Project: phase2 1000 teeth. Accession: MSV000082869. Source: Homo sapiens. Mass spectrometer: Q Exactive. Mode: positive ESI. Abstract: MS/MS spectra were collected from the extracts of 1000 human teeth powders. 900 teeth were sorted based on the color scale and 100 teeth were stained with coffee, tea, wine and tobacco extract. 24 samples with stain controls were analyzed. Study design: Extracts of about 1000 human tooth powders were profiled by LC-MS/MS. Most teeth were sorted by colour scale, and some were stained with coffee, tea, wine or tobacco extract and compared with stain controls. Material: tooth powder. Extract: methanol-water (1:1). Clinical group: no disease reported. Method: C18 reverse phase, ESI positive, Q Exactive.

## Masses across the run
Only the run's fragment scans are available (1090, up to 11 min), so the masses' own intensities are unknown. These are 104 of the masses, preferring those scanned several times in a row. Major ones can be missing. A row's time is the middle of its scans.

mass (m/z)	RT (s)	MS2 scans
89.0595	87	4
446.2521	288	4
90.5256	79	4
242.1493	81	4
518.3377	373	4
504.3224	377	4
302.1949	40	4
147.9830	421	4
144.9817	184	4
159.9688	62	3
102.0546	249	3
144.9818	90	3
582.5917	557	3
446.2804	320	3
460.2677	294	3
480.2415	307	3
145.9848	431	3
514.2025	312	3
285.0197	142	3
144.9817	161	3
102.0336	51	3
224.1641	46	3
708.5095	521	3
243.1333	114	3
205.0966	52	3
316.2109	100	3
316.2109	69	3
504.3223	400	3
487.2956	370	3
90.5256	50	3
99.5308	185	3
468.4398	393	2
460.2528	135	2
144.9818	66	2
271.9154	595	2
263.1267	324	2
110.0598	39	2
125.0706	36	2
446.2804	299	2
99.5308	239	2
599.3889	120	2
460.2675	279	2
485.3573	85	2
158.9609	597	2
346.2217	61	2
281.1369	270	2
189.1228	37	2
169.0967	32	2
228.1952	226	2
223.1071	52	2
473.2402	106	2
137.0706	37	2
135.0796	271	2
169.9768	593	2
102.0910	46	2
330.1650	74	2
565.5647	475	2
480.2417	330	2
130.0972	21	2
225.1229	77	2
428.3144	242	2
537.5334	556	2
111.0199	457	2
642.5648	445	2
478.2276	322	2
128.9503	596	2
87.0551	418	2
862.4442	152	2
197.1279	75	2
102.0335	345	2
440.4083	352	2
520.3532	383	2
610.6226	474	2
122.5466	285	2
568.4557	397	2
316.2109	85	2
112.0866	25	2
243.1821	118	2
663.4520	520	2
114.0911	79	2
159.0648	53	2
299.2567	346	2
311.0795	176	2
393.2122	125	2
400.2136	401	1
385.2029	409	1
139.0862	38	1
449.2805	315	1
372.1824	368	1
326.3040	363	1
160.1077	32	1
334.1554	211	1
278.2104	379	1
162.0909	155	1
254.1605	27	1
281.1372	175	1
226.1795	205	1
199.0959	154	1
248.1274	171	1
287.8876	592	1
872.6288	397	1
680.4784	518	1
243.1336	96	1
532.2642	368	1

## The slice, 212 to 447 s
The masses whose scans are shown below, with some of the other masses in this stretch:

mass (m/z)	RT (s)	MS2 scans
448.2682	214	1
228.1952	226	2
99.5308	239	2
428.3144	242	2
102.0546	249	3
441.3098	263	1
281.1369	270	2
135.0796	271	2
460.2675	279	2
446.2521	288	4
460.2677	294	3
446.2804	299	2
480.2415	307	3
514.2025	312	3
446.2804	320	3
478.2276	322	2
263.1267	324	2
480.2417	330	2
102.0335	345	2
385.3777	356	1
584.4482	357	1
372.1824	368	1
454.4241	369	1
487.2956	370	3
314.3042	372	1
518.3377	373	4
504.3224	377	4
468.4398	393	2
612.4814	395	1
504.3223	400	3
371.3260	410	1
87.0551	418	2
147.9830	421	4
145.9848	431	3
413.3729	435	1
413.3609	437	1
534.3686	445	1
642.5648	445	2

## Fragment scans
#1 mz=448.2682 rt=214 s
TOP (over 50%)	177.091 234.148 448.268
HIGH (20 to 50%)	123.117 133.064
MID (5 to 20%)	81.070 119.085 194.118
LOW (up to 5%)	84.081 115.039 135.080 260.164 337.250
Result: Ion formula probably C25H38NO6+.
Peaks:
- 81.070 C6H9+
- 119.085 C9H11+
- 123.117 C9H15+
- 133.064 C9H9O+
- 177.091 C11H13O2+
- 194.118 C11H16NO2+
- 234.148 C14H20NO2+
- 448.268 precursor

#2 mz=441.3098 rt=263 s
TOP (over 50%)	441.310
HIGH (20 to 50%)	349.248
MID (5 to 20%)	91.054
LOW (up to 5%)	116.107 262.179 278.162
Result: Composition C27H41N2O3+; not identified further.
Peaks:
- 91.054 C7H7+
- 116.107 C6H14NO+
- 262.179 C16H24NO2+
- 349.248 C20H33N2O3+ loss of C7H8
- 441.310 precursor

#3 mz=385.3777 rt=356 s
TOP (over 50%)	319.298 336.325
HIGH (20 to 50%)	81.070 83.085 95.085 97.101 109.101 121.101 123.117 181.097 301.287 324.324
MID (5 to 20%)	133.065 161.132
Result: Formula candidates: C23H49N2O2+, score 0.34. Low-mass fragments fit 161.132 C12H17+, 123.117 C9H15+, 121.101 C9H13+, 109.101 C8H13+, 97.101 C7H13+, 95.085 C7H11+, 83.085 C6H11+, 81.070 C6H9+.

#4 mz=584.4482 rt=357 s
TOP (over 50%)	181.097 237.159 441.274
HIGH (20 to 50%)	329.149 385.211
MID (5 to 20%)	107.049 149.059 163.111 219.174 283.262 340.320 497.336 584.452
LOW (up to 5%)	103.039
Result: Ion formula probably C33H62NO7+. A better scan would help confirm this.

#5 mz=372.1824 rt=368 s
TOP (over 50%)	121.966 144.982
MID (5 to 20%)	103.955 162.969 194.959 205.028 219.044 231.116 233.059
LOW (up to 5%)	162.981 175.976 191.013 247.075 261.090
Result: Formula candidates: C18H30NO5S+, score 0.13.

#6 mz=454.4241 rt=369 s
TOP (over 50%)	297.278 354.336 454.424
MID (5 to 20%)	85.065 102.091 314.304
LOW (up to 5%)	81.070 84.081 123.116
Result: C28H56NO3+; most likely C28H55NO3 as [M+H]+. No structure assigned. Likely class: Fatty Acyls.
Possible structures for C28H55NO3 [M+H]+ (probability):
- 15% CCCCCCCCCCCCCCCCC(=O)OCCN1C(C)(C)CC(O)CC1(C)C (in silico)
- 85% something else
Peaks:
- 85.065 C5H9O+
- 102.091 C5H12NO+
- 123.116 C9H15+
- 297.278 C19H37O2+
- 314.304 C19H40NO2+
- 354.336 C22H44NO2+
- 454.424 precursor

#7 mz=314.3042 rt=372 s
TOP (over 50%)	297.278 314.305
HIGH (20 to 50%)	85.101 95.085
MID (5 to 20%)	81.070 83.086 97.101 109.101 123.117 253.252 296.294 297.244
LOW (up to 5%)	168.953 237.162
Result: [M+H]+, C19H39NO2, CCCCCCCCCCCCCCCCC(=O)NCCO, Heptadecanoyl Ethanolamide [level 2] Lipid shorthand: NAE 17:0. The spectrum does not place double bonds or branches. (Organonitrogen compounds).
Peaks:
- 81.070 C6H9+
- 83.086 C6H11+
- 85.101 C6H13+
- 95.085 C7H11+
- 97.101 C7H13+
- 109.101 C8H13+
- 123.117 C9H15+
- 253.252 C17H33O+ loss of C2H7NO
- 296.294 C19H38NO+ loss of H2O
- 297.278 C19H37O2+ loss of NH3
- 314.305 precursor

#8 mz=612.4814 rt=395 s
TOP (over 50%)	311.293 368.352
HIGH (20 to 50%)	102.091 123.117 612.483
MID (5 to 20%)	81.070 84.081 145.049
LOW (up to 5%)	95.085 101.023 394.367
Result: Ion formula probably C35H66NO7+.
Peaks:
- 81.070 C6H9+
- 84.081 C5H10N+
- 102.091 C5H12NO+
- 123.117 C9H15+
- 145.049 C6H9O4+
- 311.293 C20H39O2+
- 368.352 C23H46NO2+
- 394.367 C25H48NO2+
- 612.483 precursor

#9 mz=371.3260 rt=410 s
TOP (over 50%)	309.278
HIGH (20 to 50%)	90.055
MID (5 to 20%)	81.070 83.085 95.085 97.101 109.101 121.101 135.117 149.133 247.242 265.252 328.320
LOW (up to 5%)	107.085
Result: Ion formula probably C21H43N2O3+.
Peaks:
- 81.070 C6H9+
- 83.085 C6H11+
- 90.055 C3H8NO2+
- 95.085 C7H11+
- 97.101 C7H13+
- 107.085 C8H11+
- 109.101 C8H13+
- 121.101 C9H13+
- 135.117 C10H15+
- 149.133 C11H17+
- 247.242 C18H31+
- 265.252 C18H33O+
- 309.278 C20H37O2+ loss of CH6N2O
- 328.320 C20H42NO2+ loss of HNCO

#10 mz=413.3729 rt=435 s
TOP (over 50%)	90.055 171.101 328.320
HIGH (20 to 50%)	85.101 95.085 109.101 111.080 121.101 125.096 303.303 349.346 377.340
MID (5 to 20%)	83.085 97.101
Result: Ion formula probably C24H49N2O3+. This ion alone may not settle the call.
Peaks:
- 83.085 C6H11+
- 85.101 C6H13+
- 90.055 C3H8NO2+
- 95.085 C7H11+
- 97.101 C7H13+
- 109.101 C8H13+
- 111.080 C7H11O+
- 121.101 C9H13+
- 125.096 C8H13O+
- 171.101 C9H15O3+
- 303.303 C22H39+
- 328.320 C20H42NO2+ loss of C4H7NO

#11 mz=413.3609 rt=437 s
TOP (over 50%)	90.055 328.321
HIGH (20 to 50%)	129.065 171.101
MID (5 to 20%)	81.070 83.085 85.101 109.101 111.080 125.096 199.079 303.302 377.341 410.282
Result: Ion formula probably C25H49O4+. A better scan would help confirm this. Some main peaks are unassigned, so the spectrum may be mixed.

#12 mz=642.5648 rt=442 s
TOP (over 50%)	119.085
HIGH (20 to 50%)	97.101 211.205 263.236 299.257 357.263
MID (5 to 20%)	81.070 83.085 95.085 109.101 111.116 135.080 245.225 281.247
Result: Ion formula probably C38H76NO6+.
Peaks:
- 81.070 C6H9+
- 83.085 C6H11+
- 95.085 C7H11+
- 97.101 C7H13+
- 109.101 C8H13+
- 111.116 C8H15+
- 119.085 C9H11+
- 135.080 C9H11O+
- 211.205 C14H27O+
- 245.225 C18H29+
- 263.236 C18H31O+
- 281.247 C18H33O2+
- 299.257 C18H35O3+
- 357.263 C20H37O5+

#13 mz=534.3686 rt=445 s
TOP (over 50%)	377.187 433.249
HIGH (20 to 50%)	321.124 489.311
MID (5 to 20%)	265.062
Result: Formula C31H52NO4P ([M+H]+), rings plus double bonds: 7. No structure assigned.
Peaks:
- 265.062 C13H14O4P+
- 321.124 C17H22O4P+
- 377.187 C21H30O4P+
- 433.249 C25H38O4P+
- 489.311 C29H46O4P+ loss of C2H7N

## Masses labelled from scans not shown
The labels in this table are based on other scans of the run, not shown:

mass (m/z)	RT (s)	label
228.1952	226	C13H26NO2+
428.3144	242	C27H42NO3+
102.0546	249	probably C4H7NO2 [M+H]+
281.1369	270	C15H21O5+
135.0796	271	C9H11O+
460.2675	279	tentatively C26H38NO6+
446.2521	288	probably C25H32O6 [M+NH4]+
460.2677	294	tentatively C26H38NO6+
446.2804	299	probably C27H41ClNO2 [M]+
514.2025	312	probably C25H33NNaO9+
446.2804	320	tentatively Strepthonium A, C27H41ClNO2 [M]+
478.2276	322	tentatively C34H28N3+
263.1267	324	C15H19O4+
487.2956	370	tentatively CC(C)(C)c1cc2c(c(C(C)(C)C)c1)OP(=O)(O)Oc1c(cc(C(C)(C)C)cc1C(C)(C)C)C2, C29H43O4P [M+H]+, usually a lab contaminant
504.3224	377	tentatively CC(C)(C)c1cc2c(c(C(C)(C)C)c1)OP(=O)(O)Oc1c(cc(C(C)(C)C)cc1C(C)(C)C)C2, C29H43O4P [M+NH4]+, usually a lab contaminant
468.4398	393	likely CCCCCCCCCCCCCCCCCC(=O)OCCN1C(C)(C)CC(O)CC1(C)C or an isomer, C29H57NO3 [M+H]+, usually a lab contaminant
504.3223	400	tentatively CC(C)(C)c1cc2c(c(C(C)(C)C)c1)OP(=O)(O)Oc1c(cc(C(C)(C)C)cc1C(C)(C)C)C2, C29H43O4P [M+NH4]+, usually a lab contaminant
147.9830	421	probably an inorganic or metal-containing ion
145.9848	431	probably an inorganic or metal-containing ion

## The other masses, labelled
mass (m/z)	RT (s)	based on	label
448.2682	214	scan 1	tentatively C25H38NO6+
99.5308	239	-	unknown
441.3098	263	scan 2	C27H41N2O3+
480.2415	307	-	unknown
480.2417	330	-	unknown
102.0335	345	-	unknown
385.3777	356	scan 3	unknown
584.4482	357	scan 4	tentatively C33H62NO7+
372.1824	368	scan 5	unknown
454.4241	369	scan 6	probably C28H55NO3 [M+H]+
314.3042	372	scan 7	putatively Heptadecanoyl Ethanolamide or an isomer, C19H39NO2 [M+H]+
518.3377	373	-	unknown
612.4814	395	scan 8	tentatively C35H66NO7+
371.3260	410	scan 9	tentatively C21H43N2O3+
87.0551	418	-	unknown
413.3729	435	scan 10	tentatively C24H49N2O3+
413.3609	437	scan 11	tentatively C25H49O4+ (the spectrum may be mixed)
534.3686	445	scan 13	probably C31H52NO4P [M+H]+
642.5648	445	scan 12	tentatively C38H76NO6+